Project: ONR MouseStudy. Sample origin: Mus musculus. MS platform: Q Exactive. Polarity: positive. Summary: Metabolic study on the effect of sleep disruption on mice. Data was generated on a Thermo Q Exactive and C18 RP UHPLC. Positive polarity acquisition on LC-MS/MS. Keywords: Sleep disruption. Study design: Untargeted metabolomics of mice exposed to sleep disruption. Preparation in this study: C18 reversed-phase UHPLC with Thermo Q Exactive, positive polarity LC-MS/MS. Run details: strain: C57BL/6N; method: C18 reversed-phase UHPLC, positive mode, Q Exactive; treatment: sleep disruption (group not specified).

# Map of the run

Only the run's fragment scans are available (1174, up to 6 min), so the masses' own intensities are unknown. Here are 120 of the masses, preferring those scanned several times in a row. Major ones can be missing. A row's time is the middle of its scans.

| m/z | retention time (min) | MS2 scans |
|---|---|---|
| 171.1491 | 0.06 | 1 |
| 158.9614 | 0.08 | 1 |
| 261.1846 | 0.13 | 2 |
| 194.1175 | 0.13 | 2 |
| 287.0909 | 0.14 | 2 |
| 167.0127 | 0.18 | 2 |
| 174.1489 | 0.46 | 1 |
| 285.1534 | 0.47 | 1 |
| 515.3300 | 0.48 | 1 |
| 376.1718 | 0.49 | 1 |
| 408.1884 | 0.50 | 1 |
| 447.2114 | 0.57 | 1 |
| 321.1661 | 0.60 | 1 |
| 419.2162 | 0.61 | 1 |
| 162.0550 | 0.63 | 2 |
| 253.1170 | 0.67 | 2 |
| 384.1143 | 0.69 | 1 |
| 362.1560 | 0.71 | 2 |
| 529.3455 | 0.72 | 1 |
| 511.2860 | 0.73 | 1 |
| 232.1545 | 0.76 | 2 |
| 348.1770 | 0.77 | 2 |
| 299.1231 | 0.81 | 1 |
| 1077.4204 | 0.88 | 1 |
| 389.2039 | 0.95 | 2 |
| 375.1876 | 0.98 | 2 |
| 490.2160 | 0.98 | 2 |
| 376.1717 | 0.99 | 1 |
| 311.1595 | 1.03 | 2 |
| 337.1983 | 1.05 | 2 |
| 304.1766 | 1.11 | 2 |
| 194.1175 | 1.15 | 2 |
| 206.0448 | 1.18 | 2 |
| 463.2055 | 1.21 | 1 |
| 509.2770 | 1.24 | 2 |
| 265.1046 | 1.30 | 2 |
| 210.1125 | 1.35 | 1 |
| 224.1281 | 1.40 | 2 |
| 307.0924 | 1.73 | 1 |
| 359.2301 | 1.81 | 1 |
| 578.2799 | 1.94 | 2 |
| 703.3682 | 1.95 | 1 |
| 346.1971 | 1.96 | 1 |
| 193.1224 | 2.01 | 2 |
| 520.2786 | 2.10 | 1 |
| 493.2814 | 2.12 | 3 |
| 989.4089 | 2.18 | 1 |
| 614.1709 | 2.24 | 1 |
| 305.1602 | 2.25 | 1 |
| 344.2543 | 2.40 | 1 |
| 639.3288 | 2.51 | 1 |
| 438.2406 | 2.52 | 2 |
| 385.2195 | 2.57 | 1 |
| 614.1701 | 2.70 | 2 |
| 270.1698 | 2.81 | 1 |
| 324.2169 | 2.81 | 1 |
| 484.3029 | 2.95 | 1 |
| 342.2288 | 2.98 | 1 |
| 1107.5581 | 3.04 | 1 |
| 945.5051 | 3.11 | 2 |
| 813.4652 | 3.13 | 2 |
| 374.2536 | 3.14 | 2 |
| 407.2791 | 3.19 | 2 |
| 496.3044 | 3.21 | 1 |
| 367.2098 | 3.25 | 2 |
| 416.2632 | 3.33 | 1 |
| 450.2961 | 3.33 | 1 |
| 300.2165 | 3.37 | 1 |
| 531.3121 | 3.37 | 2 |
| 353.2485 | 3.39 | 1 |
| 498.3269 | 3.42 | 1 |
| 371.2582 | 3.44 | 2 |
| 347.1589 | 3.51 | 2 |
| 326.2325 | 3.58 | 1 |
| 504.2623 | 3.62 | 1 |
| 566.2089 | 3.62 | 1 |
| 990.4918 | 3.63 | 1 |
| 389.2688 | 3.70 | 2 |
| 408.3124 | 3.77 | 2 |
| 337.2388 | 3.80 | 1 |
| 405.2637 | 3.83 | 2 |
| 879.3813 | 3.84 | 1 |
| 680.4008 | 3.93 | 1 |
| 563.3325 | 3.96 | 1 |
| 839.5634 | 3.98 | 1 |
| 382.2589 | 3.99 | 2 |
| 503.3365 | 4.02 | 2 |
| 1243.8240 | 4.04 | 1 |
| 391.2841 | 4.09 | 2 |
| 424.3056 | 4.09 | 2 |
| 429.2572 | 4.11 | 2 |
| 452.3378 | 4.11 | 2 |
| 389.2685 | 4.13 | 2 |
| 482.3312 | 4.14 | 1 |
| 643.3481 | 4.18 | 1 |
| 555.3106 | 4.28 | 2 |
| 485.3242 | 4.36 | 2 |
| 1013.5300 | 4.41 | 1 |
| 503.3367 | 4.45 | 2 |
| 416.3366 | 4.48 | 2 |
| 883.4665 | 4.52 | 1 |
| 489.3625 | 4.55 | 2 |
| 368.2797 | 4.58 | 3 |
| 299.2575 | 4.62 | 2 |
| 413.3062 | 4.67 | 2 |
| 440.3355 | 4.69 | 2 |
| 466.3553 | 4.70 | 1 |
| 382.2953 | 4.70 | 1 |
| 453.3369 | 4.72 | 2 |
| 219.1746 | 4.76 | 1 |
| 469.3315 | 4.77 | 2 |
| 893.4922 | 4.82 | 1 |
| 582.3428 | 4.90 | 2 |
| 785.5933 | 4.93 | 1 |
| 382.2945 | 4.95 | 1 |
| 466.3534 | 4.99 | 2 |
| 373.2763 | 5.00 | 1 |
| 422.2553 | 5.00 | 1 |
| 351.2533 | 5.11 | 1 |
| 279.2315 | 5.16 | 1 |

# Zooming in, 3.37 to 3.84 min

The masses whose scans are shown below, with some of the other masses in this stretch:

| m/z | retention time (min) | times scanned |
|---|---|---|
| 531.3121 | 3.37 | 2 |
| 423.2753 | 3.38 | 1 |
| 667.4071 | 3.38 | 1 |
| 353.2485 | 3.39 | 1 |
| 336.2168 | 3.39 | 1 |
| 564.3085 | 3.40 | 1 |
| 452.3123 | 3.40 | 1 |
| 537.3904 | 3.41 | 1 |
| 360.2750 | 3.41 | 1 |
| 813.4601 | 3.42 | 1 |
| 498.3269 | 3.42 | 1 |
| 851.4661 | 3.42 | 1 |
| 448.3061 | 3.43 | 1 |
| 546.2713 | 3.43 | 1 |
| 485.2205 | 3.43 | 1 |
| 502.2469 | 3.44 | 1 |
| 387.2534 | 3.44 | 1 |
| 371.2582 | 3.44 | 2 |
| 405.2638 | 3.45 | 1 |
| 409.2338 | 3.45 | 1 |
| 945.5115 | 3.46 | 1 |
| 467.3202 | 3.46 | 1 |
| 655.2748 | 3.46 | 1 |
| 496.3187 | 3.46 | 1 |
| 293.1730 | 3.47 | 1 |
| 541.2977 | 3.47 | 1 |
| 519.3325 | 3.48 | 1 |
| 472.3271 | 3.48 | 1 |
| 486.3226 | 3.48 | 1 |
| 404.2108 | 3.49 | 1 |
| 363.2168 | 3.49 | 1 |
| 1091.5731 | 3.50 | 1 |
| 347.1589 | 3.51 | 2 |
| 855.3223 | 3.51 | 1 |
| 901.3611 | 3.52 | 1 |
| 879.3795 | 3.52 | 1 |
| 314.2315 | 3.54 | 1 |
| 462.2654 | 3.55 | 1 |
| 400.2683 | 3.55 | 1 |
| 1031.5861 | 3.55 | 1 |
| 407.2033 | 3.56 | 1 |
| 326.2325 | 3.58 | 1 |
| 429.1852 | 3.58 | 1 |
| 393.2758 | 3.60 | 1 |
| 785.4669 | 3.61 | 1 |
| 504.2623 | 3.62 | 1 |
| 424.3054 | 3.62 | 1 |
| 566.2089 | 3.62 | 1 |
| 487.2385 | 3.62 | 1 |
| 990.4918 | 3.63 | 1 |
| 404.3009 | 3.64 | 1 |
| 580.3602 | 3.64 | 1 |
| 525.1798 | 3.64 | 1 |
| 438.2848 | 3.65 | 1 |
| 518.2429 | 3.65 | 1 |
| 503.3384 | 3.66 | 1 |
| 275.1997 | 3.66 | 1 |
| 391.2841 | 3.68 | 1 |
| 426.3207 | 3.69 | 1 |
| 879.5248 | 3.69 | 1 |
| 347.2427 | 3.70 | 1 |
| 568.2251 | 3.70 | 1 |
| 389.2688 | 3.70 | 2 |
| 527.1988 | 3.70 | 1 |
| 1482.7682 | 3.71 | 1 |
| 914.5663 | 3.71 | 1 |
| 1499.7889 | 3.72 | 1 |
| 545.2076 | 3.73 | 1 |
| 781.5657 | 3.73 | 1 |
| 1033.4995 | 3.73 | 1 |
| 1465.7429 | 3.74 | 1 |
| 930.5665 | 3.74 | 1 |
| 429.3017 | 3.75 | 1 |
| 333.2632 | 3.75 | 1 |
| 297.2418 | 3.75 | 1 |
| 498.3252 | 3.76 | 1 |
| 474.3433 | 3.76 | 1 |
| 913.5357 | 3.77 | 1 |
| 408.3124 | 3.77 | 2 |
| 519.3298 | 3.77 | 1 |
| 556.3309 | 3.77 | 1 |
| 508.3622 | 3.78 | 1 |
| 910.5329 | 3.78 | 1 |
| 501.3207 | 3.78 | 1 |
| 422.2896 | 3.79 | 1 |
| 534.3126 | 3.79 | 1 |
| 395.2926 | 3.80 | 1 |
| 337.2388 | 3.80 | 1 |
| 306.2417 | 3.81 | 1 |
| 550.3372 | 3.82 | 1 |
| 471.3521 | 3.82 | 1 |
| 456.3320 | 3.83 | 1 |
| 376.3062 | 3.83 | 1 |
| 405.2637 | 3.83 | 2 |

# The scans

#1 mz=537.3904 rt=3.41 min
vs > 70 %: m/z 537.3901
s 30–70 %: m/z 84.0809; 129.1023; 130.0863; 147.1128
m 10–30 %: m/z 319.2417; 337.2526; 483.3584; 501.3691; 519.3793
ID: Putatively Lys-CA (C30H52N2O6, [M+H]+): C(=O)(CCC(C)C1CCC2C3C(O)CC4CC(O)CCC4(C)C3CC(O)C12C)NC(CCCCN)C(=O)O Ambiguous: Lys-bMCA (CC(CCC(=O)NC(CCCCN)C(=O)O)C1CCC2C3C(O)C(O)C4CC(O)CCC4(C)C3CCC12C) fits too.
Annotated peaks:
- 84.0809: C5H10N+
- 129.1023: C6H13N2O+
- 130.0863: C6H12NO2+
- 147.1128: C6H15N2O2+
- 483.3584: C30H47N2O3+
- 501.3691: C30H49N2O4+
- 519.3793: C30H51N2O5+
- 537.3901: C30H53N2O6+ precursor

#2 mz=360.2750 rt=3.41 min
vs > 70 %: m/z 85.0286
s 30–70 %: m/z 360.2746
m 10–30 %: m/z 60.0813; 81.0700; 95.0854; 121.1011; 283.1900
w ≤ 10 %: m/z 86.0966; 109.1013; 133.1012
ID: [M+H]+ of CAR 12:0;O, C19H37NO5 (rule-based lipid annotation).
Annotated peaks:
- 60.0813: C3H10N+
- 81.0700: C6H9+
- 85.0286: C4H5O2+
- 86.0966: C5H12N+
- 95.0854: C7H11+
- 109.1013: C8H13+
- 133.1012: C10H13+
- 283.1900: C16H27O4+
- 360.2746: C19H38NO5+ precursor

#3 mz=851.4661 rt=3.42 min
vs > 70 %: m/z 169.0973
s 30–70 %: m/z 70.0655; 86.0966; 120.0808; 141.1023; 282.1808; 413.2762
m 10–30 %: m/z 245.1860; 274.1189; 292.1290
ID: Ion formula C43H63N8O10+; adduct and structure open. Confidence 0.90.
Annotated peaks:
- 70.0655: C4H8N+
- 86.0966: C5H12N+
- 120.0808: C8H10N+
- 141.1023: C7H13N2O+
- 169.0973: C8H13N2O2+
- 245.1860: C12H25N2O3+
- 274.1189: C14H16N3O3+
- 282.1808: C14H24N3O3+

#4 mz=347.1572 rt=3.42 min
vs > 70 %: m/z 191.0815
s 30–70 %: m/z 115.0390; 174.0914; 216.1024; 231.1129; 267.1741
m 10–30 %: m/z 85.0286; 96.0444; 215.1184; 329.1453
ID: Small ions: 115.0390 C5H7O3+, 85.0286 C4H5O2+. Formula: undetermined. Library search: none.

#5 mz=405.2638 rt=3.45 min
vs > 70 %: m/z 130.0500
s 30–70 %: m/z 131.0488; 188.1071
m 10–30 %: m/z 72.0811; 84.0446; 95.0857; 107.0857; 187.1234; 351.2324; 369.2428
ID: Ion formula C24H37O5+; adduct and structure open. A better scan would help confirm this. Some main peaks are unassigned, so the spectrum may be mixed.

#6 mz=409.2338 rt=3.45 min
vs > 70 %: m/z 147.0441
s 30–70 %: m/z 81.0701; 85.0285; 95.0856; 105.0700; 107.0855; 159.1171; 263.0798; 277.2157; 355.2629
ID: Ion formula C24H34NaO4+; adduct and structure open. Another ion of the same compound would help confirm this. Confidence 0.92.
Annotated peaks:
- 81.0701: C6H9+
- 85.0285: C4H5O2+
- 95.0856: C7H11+
- 105.0700: C8H9+
- 107.0855: C8H11+
- 147.0441: C9H7O2+
- 159.1171: C12H15+
- 277.2157: C18H29O2+

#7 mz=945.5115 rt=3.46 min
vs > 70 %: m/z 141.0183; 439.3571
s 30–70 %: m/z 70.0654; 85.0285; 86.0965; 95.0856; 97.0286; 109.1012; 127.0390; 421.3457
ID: Small ions: 109.1012 C8H13+, 97.0286 C5H5O2+, 95.0856 C7H11+, 86.0965 C5H12N+, 85.0285 C4H5O2+, 70.0654 C4H8N+. Formula: undetermined. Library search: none.

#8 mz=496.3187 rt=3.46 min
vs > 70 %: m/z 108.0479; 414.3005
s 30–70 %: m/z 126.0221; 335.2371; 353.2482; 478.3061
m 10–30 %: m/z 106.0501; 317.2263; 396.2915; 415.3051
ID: Small ions: 106.0501 C3H8NO3+. Candidate ion formulas, none certain: C26H46N3O4S+, score 0.18. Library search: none.

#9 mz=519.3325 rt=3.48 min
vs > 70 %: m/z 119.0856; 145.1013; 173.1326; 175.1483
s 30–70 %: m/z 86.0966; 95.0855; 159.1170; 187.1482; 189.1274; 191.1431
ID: Small ions: 173.1326 C13H17+, 159.1170 C12H15+, 145.1013 C11H13+, 119.0856 C9H11+, 95.0855 C7H11+, 86.0966 C5H12N+. Formula: undetermined. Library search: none.

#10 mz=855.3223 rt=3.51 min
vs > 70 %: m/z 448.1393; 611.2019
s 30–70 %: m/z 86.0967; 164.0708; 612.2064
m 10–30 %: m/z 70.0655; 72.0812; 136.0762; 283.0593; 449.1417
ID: Small ions: 136.0762 C8H10NO+, 86.0967 C5H12N+, 72.0812 C4H10N+, 70.0655 C4H8N+. Formula: undetermined. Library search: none.

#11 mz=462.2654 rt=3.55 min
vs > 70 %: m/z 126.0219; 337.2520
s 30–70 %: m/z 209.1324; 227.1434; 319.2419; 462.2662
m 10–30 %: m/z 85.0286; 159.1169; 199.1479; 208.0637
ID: Tentative composition C26H40NO4S+. Confidence 0.64.
Annotated peaks:
- 85.0286: C4H5O2+
- 126.0219: C2H8NO3S+
- 159.1169: C12H15+
- 199.1479: C15H19+
- 208.0637: C7H14NO4S+
- 209.1324: C16H17+
- 227.1434: C16H19O+
- 319.2419: C24H31+
- 337.2520: C24H33O+
- 462.2662: C26H40NO4S+ precursor

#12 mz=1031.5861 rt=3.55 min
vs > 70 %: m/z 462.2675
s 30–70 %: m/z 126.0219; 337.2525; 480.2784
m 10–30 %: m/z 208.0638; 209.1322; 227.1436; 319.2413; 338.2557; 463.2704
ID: Ion formula C52H91N2O14S2+; adduct and structure open. Confidence 1.00. Class: Steroids and steroid derivatives.
Annotated peaks:
- 126.0219: C2H8NO3S+
- 208.0638: C7H14NO4S+
- 227.1436: C16H19O+

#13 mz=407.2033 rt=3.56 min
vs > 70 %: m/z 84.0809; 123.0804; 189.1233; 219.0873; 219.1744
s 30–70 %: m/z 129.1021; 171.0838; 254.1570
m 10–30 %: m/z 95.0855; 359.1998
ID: Ion C18H35N2O4S2+, likely [M+H]+ of C18H34N2O4S2; structure open. Confidence 0.89. Class: Carboxylic acids and derivatives.
Annotated peaks:
- 84.0809: C5H10N+
- 95.0855: C7H11+
- 123.0804: C8H11O+
- 129.1021: C6H13N2O+
- 171.0838: C9H15OS+
- 189.1233: C8H17N2O3+
- 219.0873: C10H19OS2+
- 219.1744: C15H23O+
- 254.1570: C14H24NOS+
- 359.1998: C17H31N2O4S+
Structure candidates for C18H34N2O4S2 [M+H]+, most likely first:
- 12% CSCCC(CCCCC(=O)NCCCCC(NC(C)=O)C(=O)O)SC (in silico)
- 88% something else

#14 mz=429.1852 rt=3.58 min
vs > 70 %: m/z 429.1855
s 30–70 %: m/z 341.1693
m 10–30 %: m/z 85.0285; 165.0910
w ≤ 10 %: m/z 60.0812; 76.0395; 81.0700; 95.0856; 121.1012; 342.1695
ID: Comes out with scan 13, and together they fit one molecule, C18H34N2O4S2, as [M+H]+ there and [M+Na]+ here. So this ion is probably C18H34N2NaO4S2+.
Annotated peaks:
- 60.0812: C3H10N+
- 76.0395: C2H6NO2+
- 81.0700: C6H9+
- 85.0285: C4H5O2+
- 95.0856: C7H11+
- 165.0910: C10H13O2+
- 341.1693: C15H30N2NaOS2+
- 342.1695: C15H29NNaO4S+
- 429.1855: C18H34N2NaO4S2+ precursor

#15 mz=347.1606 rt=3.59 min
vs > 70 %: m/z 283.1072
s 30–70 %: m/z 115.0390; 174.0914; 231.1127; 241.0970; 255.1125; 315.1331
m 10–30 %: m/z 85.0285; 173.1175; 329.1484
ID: Ion C18H23N2O5+, likely [M+H]+ of C18H22N2O5; structure open. Confidence 0.86.
Annotated peaks:
- 85.0285: C4H5O2+
- 115.0390: C5H7O3+
- 173.1175: C9H17O3+
- 174.0914: C11H12NO+
- 231.1127: C13H15N2O2+
- 241.0970: C14H13N2O2+
- 255.1125: C15H15N2O2+
- 283.1072: C16H15N2O3+
- 315.1331: C17H19N2O4+
- 329.1484: C18H21N2O4+

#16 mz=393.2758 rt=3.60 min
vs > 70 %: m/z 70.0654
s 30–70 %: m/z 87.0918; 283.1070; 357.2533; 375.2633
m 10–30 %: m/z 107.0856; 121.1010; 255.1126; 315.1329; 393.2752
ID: Ion C22H37N2O4+, likely [M+H]+ of C22H36N2O4; structure open. Confidence 0.80.
Annotated peaks:
- 70.0654: C4H8N+
- 87.0918: C4H11N2+
- 107.0856: C8H11+
- 357.2533: C22H33N2O2+
- 375.2633: C22H35N2O3+
- 393.2752: C22H37N2O4+ precursor

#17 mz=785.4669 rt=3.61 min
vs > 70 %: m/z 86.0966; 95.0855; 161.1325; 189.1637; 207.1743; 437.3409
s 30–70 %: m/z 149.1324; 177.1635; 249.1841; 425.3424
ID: Small ions: 161.1325 C12H17+, 149.1324 C11H17+, 95.0855 C7H11+, 86.0966 C5H12N+. Formula: undetermined. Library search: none.

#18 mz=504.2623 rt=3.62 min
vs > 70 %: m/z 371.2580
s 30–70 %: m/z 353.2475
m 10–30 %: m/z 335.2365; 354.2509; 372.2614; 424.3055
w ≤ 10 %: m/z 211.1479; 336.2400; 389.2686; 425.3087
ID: Tentative composition C24H42NO8S+.

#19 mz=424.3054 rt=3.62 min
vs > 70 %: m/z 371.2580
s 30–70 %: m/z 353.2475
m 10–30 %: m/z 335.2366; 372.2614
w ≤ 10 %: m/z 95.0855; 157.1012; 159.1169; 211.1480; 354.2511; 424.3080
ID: [M+NH4]+ of C24H38O5; probably 3-Dehydrocholic acid, CC(CCC(=O)O)C1CCC2C3C(O)CC4CC(=O)CCC4(C)C3CC(O)C12C or a near isomer. Confidence 0.88. Class: Steroids and steroid derivatives.
Annotated peaks:
- 95.0855: C7H11+
- 159.1169: C12H15+
- 211.1480: C16H19+
- 335.2366: C24H31O+
- 353.2475: C24H33O2+
- 371.2580: C24H35O3+
- 424.3080: C24H42NO5+ precursor
Structure candidates for C24H38O5 [M+NH4]+, most likely first:
- 39% 3-Dehydrocholic acid, CC(CCC(=O)O)C1CCC2C3C(O)CC4CC(=O)CCC4(C)C3CC(O)C12C
- 61% something else

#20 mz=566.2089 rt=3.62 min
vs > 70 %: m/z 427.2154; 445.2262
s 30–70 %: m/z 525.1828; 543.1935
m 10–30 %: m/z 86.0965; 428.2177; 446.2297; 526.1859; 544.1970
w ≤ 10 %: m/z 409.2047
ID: Small ions: 86.0965 C5H12N+. Formula: undetermined. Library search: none.

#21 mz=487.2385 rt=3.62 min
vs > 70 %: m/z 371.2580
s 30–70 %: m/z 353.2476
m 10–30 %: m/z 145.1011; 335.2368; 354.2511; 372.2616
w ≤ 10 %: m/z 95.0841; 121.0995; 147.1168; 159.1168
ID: Small ions: 159.1168 C12H15+, 147.1168 C11H15+, 145.1011 C11H13+. Formula: undetermined. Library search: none.

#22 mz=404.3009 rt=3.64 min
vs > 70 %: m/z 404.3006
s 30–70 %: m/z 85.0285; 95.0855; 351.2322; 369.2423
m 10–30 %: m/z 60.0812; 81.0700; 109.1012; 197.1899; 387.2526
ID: Fragments are those of a acylcarnitine. Mass fits CAR 14:0;O2, C21H41NO6, as [M+H]+.
Annotated peaks:
- 60.0812: C3H10N+
- 81.0700: C6H9+
- 85.0285: C4H5O2+
- 95.0855: C7H11+
- 109.1012: C8H13+
- 197.1899: C13H25O+
- 404.3006: C21H42NO6+ precursor

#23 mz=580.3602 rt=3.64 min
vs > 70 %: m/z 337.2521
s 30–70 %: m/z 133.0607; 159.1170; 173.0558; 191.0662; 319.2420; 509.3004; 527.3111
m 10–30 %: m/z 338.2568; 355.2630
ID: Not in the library, but it fragments like Asn-aMCA (CC(CCC(=O)NC(CC(N)=O)C(=O)O)C1CCC2C3C(O)C(O)C4CC(O)CCC4(C)C3CCC12C) offset by +57.0215 = +C2H3NO. 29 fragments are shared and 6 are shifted. Likely C30H49N3O8, observed as [M+H]+. The scaffold is a hypothesis.
Annotated peaks:
- 133.0607: C4H9N2O3+
- 159.1170: C12H15+
- 173.0558: C6H9N2O4+
- 337.2521: C24H33O+
- 355.2630: C24H35O2+
- 509.3004: C30H41N2O5+
- 527.3111: C30H43N2O6+

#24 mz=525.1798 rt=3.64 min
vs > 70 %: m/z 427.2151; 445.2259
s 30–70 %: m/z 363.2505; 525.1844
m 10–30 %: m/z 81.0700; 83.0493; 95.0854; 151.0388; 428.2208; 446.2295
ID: Small ions: 95.0854 C7H11+, 81.0700 C6H9+. Formula: undetermined. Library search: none.

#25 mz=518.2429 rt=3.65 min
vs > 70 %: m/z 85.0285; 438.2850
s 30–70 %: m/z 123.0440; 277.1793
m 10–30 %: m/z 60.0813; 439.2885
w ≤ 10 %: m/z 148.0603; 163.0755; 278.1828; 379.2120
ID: Ion C24H40NO9S+, likely [M+H]+ of C24H39NO9S; structure open. Confidence 0.89. Class: Fatty Acyls.
Annotated peaks:
- 60.0813: C3H10N+
- 85.0285: C4H5O2+
- 123.0440: C7H7O2+
- 148.0603: C5H10NO4+
- 163.0755: C10H11O2+
- 277.1793: C17H25O3+
- 379.2120: C21H31O6+
- 438.2850: C24H40NO6+
Structure candidates for C24H39NO9S [M+H]+, most likely first:
- 16% C[N+](C)(C)CC(CC(=O)[O-])OC(=O)CCCCCCCCCCc1cc(O)cc(OS(=O)(=O)O)c1 (in silico)
- 84% something else

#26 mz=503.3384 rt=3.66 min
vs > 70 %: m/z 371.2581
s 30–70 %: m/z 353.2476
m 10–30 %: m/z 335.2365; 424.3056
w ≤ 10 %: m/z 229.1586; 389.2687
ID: Tentative composition C30H47O6+. A better scan would help confirm this. Confidence 0.80.
Annotated peaks:
- 353.2476: C24H33O2+
- 371.2581: C24H35O3+
- 389.2687: C24H37O4+

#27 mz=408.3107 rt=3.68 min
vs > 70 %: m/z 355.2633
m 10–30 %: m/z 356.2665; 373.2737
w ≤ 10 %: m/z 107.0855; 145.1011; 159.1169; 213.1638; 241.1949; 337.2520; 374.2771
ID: [M+NH4]+ of C24H38O4; a weak lead is 7alpha-hydroxy-3-oxo-5beta-cholan-24-oate, CC(CCC(=O)O)C1CCC2C3C(O)CC4CC(=O)CCC4(C)C3CCC12C or something close to it. Confidence 0.69. Class: Steroids and steroid derivatives.
Annotated peaks:
- 107.0855: C8H11+
- 145.1011: C11H13+
- 159.1169: C12H15+
- 213.1638: C16H21+
- 337.2520: C24H33O+
- 355.2633: C24H35O2+
- 373.2737: C24H37O3+

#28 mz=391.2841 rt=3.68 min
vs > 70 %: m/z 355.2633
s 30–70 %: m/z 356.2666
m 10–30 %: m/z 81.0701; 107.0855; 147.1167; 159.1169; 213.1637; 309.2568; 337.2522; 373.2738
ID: [M+H]+ of C24H38O4; probably 12-Ketolithocholic acid, CC(CCC(=O)O)C1CCC2C3CCC4CC(O)CCC4(C)C3CC(=O)C12C or a near isomer. Confidence 0.82.
Annotated peaks:
- 81.0701: C6H9+
- 107.0855: C8H11+
- 147.1167: C11H15+
- 159.1169: C12H15+
- 213.1637: C16H21+
- 309.2568: C23H33+
- 337.2522: C24H33O+
- 355.2633: C24H35O2+
- 373.2738: C24H37O3+
Structure candidates for C24H38O4 [M+H]+, most likely first:
- 29% 12-Ketolithocholic acid, CC(CCC(=O)O)C1CCC2C3CCC4CC(O)CCC4(C)C3CC(=O)C12C
- 7% CC(CCC(=O)O)C1CCC2C3CCC4CCCCC4(C)C3C(=O)C(O)C12C
- 4% 3beta-Hydroxy-11-oxo-5beta-cholan-24-oic Acid, CC(CCC(=O)O)C1CCC2C3CCC4CC(O)CCC4(C)C3C(=O)CC12C
- 4% 3a,7k-chenodeoxy-cholic-acid, CC(CCC(=O)O)C1CCC2C3C(=O)CC4CC(O)CCC4(C)C3CCC12C
- 4% 7beta-Hydroxy-12-oxo-5beta-cholan-24-oic Acid, CC(CCC(=O)O)C1CCC2C3C(O)CC4CCCCC4(C)C3CC(=O)C12C
- 52% something else

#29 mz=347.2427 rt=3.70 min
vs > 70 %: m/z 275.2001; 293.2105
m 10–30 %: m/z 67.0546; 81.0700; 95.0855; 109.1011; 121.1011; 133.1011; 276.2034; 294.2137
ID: Ion C18H35O6+, likely [M+H]+ of C18H34O6; structure open. Confidence 1.00. Class: Fatty Acyls.
Annotated peaks:
- 67.0546: C5H7+
- 81.0700: C6H9+
- 95.0855: C7H11+
- 109.1011: C8H13+
- 133.1011: C10H13+
- 275.2001: C18H27O2+
- 293.2105: C18H29O3+

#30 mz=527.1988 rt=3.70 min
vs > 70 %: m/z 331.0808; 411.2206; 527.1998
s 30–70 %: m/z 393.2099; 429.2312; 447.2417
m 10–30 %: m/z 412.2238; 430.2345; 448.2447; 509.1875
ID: Losses from the precursor: H2O to 509.1875, SO3 to 447.2417. Candidate ion formulas, none certain: C23H35N4O6S2+, score 0.11. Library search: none.

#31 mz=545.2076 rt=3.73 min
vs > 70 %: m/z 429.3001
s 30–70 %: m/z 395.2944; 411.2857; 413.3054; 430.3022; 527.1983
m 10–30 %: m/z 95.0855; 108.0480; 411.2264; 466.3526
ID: Losses from the precursor: H2O to 527.1983. Small ions: 95.0855 C7H11+. Formula: undetermined. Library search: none.

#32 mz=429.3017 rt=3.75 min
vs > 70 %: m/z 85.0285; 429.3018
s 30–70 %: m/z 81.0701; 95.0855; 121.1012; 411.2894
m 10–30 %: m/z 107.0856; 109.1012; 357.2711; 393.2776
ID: Small ions: 109.1012 C8H13+, 107.0856 C8H11+, 95.0855 C7H11+, 85.0285 C4H5O2+, 81.0701 C6H9+. Formula: undetermined. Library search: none.

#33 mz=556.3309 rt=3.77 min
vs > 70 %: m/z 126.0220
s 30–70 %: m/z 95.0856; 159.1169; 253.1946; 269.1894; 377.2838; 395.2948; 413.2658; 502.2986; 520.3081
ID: Ion C29H50NO7S+, likely [M+H]+ of C29H49NO7S; structure open. Confidence 0.85. Class: Steroids and steroid derivatives.
Annotated peaks:
- 95.0856: C7H11+
- 126.0220: C2H8NO3S+
- 159.1169: C12H15+
- 253.1946: C19H25+
- 269.1894: C19H25O+
- 377.2838: C27H37O+
- 395.2948: C27H39O2+
- 502.2986: C29H44NO4S+
- 520.3081: C29H46NO5S+

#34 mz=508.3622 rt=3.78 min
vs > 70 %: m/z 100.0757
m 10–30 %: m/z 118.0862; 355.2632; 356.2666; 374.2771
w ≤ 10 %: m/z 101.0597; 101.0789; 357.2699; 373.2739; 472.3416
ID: [M+H]+ of C29H49NO6; a weak lead is Val-CA, CC(C)C(NC(=O)CCC(C)C1CCC2C3C(O)CC4CC(O)CCC4(C)C3CC(O)C12C)C(=O)O or something close to it. Confidence 0.53. Class: Steroids and steroid derivatives.
Annotated peaks:
- 100.0757: C5H10NO+
- 101.0597: C5H9O2+
- 118.0862: C5H12NO2+
- 373.2739: C24H37O3+
- 472.3416: C29H46NO4+

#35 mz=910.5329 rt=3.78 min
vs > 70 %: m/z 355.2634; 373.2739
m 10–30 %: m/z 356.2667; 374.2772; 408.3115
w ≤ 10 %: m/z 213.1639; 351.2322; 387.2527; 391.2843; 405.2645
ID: Tentative composition C44H80NO18+. Another ion of the same compound would help confirm this. Confidence 0.71.
Annotated peaks:
- 213.1639: C16H21+
- 351.2322: C24H31O2+
- 355.2634: C24H35O2+
- 373.2739: C24H37O3+
- 387.2527: C24H35O4+
- 391.2843: C24H39O4+
- 405.2645: C24H37O5+
- 408.3115: C24H42NO4+

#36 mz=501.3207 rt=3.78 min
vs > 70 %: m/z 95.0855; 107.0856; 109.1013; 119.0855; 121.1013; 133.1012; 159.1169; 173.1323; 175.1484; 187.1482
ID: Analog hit: a known compound | CC1(C(=O)O)CCC2(C)CCC3(C)C(=C2C1)CC(=O)C1C2(C)CCC(=O)C(C)(C)C2CCC13C | [M+H]+ | delta +31.9898 | +O2. (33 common, 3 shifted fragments) Likely C30H44O6, observed as [M+H]+. Likely change: two more oxygens. The formula is firmer than the structure.
Annotated peaks:
- 95.0855: C7H11+
- 107.0856: C8H11+
- 109.1013: C8H13+
- 119.0855: C9H11+
- 133.1012: C10H13+
- 159.1169: C12H15+
- 173.1323: C13H17+
- 175.1484: C13H19+
- 187.1482: C14H19+

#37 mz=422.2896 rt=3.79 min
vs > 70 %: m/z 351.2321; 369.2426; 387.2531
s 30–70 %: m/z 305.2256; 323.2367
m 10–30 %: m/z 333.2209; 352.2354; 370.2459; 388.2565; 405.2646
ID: [M+NH4]+ of C24H36O5; a weak lead is 3a-7,12-diketo-cholanic-acid, CC(CCC(=O)O)C1CCC2C3C(=O)CC4CC(O)CCC4(C)C3CC(=O)C12C or something close to it. Confidence 0.65.
Annotated peaks:
- 305.2256: C23H29+
- 323.2367: C23H31O+
- 333.2209: C24H29O+
- 351.2321: C24H31O2+
- 369.2426: C24H33O3+
- 387.2531: C24H35O4+
- 405.2646: C24H37O5+
Structure candidates for C24H36O5 [M+NH4]+, most likely first:
- 34% 3a-7,12-diketo-cholanic-acid, CC(CCC(=O)O)C1CCC2C3C(=O)CC4CC(O)CCC4(C)C3CC(=O)C12C
- 5% 3alpha-Hydroxy-1,7-dioxo-5beta-cholan-24-oic Acid, CC(CCC(=O)O)C1CCC2C3C(=O)CC4CC(O)CC(=O)C4(C)C3CCC12C
- 3% CC(CCC(=O)O)C1CCC2C3CC(=O)C4CC(=O)CCC4(C)C3CC(O)C12C
- 58% something else

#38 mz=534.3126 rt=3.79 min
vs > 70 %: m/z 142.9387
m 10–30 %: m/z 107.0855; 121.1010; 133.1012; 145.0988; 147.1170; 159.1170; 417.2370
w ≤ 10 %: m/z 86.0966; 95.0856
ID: Small ions: 159.1170 C12H15+, 147.1170 C11H15+, 133.1012 C10H13+, 107.0855 C8H11+, 95.0856 C7H11+, 86.0966 C5H12N+. Formula: undetermined. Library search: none.

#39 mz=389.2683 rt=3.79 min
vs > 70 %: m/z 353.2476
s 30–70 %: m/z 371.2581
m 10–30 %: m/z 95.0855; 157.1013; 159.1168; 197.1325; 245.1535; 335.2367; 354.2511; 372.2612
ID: Comes out with scan 19, and together they fit one molecule, C24H38O5, as [M+NH4]+ there and [M+H-H2O]+ here. From this scan alone: Level 2: 3alpha,6beta,7beta,12alpha-Tetrahydroxy-5beta-cholan-24-oic Acid | C24H40O6 | [M+H-2H2O]+ | CC(CCC(=O)O)C1CCC2C3C(O)C(O)C4CC(O)CCC4(C)C3CC(O)C12C The isomer 1beta-Hydroxycholic acid (CC(CCC(=O)O)C1CCC2C3C(O)CC4CC(O)CC(O)C4(C)C3CC(O)C12C) fits about as well.
Annotated peaks:
- 95.0855: C7H11+
- 157.1013: C12H13+
- 159.1168: C12H15+
- 197.1325: C15H17+
- 245.1535: C16H21O2+
- 335.2367: C24H31O+
- 353.2476: C24H33O2+
- 371.2581: C24H35O3+

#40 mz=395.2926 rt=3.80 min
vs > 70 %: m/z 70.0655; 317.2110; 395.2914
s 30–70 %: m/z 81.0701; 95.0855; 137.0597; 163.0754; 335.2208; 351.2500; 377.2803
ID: Tentative composition C22H39N2O4+. Confidence 0.50.
Annotated peaks:
- 70.0655: C4H8N+
- 81.0701: C6H9+
- 95.0855: C7H11+
- 137.0597: C8H9O2+
- 163.0754: C10H11O2+
- 317.2110: C20H29O3+
- 335.2208: C20H31O4+
- 377.2803: C22H37N2O3+
- 395.2914: C22H39N2O4+ precursor

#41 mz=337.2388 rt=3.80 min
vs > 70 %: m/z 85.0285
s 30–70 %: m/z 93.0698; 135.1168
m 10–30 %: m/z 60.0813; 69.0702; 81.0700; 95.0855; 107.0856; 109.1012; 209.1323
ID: Ion formula C20H33O4+; adduct and structure open. A better scan would help confirm this. Confidence 0.90.
Annotated peaks:
- 69.0702: C5H9+
- 81.0700: C6H9+
- 85.0285: C4H5O2+
- 93.0698: C7H9+
- 95.0855: C7H11+
- 107.0856: C8H11+
- 109.1012: C8H13+
- 135.1168: C10H15+

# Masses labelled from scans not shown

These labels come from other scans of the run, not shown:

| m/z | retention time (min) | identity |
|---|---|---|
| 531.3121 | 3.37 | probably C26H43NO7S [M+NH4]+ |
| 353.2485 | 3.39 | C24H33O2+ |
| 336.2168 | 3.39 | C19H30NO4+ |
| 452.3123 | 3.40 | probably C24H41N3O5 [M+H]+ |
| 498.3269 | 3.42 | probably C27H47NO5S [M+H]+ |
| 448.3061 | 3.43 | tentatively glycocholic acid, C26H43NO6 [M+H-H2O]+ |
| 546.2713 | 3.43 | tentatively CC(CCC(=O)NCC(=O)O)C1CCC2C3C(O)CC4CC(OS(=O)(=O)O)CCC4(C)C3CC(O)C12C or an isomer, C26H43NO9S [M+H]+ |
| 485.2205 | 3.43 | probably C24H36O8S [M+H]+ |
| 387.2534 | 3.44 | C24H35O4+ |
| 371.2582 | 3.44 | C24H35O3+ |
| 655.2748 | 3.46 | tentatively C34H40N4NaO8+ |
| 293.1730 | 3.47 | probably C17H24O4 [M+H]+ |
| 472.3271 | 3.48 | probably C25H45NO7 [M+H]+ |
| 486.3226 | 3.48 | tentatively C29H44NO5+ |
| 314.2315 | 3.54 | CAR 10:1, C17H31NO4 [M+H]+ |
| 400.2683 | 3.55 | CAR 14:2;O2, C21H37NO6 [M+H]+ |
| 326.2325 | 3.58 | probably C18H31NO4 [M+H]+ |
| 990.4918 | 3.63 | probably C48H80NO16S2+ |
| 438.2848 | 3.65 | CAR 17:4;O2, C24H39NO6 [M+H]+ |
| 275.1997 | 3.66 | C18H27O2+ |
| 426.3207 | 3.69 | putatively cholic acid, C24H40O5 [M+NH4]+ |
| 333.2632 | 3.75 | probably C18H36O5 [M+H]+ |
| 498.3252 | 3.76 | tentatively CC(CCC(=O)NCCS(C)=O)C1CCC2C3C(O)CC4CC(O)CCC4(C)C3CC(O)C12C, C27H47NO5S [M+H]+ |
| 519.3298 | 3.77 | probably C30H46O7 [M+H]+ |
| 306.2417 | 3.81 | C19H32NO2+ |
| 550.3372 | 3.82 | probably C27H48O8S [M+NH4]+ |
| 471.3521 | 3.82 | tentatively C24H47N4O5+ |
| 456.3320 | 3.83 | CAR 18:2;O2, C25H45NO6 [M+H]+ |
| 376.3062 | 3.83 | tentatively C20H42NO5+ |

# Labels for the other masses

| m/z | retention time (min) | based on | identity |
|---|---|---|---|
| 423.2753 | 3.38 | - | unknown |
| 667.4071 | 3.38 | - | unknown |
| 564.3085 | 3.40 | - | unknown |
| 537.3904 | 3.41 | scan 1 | putatively Lys-CA or an isomer, C30H52N2O6 [M+H]+ |
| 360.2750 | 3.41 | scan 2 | CAR 12:0;O, C19H37NO5 [M+H]+ |
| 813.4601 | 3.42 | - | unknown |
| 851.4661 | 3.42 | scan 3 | C43H63N8O10+ |
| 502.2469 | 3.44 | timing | probably [M+NH4]+ of the molecule that gives 485.2205 (C24H36O8S) |
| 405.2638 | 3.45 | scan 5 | probably C24H37O5+ (the spectrum may be mixed) |
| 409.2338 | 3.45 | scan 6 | probably C24H34NaO4+ |
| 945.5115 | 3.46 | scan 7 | unknown |
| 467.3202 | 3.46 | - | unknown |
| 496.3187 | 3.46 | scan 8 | unknown |
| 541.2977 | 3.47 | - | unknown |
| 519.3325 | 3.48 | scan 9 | unknown |
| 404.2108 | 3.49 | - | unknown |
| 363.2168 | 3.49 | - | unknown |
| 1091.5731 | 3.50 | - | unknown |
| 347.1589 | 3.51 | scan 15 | probably C18H22N2O5 [M+H]+ |
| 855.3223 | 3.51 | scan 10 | unknown |
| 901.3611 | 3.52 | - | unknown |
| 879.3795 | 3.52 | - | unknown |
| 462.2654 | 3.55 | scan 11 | tentatively C26H40NO4S+ |
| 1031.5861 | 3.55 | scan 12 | C52H91N2O14S2+ |
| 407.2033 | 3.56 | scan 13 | probably C18H34N2O4S2 [M+H]+ |
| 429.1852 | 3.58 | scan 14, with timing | probably [M+Na]+ of the molecule that gives 407.2033 (C18H34N2O4S2) |
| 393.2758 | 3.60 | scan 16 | probably C22H36N2O4 [M+H]+ |
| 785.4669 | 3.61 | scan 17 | unknown |
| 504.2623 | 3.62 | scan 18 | tentatively C24H42NO8S+ |
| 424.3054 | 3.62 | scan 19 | likely 3-Dehydrocholic acid or an isomer, C24H38O5 [M+NH4]+ |
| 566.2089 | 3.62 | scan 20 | unknown |
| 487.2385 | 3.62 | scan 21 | unknown |
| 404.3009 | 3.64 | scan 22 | CAR 14:0;O2, C21H41NO6 [M+H]+ |
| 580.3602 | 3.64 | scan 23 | probably C30H49N3O8 [M+H]+ |
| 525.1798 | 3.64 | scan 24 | unknown |
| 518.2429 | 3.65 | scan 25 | probably C24H39NO9S [M+H]+ |
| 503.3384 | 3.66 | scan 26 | tentatively C30H47O6+ |
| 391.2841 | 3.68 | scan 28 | likely 12-Ketolithocholic acid or an isomer, C24H38O4 [M+H]+ |
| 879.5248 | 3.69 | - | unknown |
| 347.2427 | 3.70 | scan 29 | probably C18H34O6 [M+H]+ |
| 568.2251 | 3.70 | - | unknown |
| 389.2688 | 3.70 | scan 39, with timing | putatively 3alpha,6beta,7beta,12alpha-Tetrahydroxy-5beta-cholan-24-oic Acid or an isomer, C24H40O6 [M+H-2H2O]+, though it may just be [M+H-H2O]+ of the molecule that gives 424.3054 (likely 3-Dehydrocholic acid or an isomer) |
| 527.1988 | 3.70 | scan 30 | unknown |
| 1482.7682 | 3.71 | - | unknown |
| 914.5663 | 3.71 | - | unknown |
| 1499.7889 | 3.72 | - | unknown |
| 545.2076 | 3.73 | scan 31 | unknown |
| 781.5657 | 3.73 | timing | probably [2M+H]+ of the molecule that gives 391.2841 (likely 12-Ketolithocholic acid or an isomer) |
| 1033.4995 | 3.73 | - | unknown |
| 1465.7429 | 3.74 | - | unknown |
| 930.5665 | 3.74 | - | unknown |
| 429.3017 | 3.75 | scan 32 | unknown |
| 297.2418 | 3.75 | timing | probably [M+H-2H2O]+ of the molecule that gives 333.2632 (C18H36O5) |
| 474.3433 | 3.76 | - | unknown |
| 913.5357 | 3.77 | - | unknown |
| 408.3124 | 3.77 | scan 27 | tentatively 7alpha-hydroxy-3-oxo-5beta-cholan-24-oate or an isomer, C24H38O4 [M+NH4]+ |
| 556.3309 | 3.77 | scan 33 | probably C29H49NO7S [M+H]+ |
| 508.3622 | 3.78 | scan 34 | tentatively Val-CA or an isomer, C29H49NO6 [M+H]+ |
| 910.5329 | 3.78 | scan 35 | tentatively C44H80NO18+ |
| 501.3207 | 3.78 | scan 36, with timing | probably [M+H-H2O]+ of the molecule that gives 519.3298 (C30H46O7) |
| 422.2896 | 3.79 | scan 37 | tentatively 3a-7,12-diketo-cholanic-acid or an isomer, C24H36O5 [M+NH4]+ |
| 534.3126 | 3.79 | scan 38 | unknown |
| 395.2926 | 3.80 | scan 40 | tentatively C22H39N2O4+ |
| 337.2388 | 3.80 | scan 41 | probably C20H33O4+ |
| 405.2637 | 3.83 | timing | probably [M+H]+ of the molecule that gives 422.2896 (tentatively 3a-7,12-diketo-cholanic-acid or an isomer) |

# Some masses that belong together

- At 3.43 min, 2 masses probably come from one molecule, C24H36O8S: 485.2205 [M+H]+ and 502.2469 [M+NH4]+.
- At 3.56 min, 2 masses probably come from one molecule, C18H34N2O4S2: 407.2033 [M+H]+ and 429.1852 [M+Na]+.
- At 3.68 min, 2 masses probably come from one molecule, likely 12-Ketolithocholic acid or an isomer (C24H38O4): 391.2841 [M+H]+ and 781.5657 [2M+H]+.
- At 3.75 min, 2 masses probably come from one molecule, C18H36O5: 333.2632 [M+H]+ and 297.2418 [M+H-2H2O]+.
- At 3.77 min, 2 masses probably come from one molecule, C30H46O7: 519.3298 [M+H]+ and 501.3207 [M+H-H2O]+.
- At 3.79 min, 2 masses probably come from one molecule, tentatively 3a-7,12-diketo-cholanic-acid or an isomer (C24H36O5): 422.2896 [M+NH4]+ and 405.2637 [M+H]+.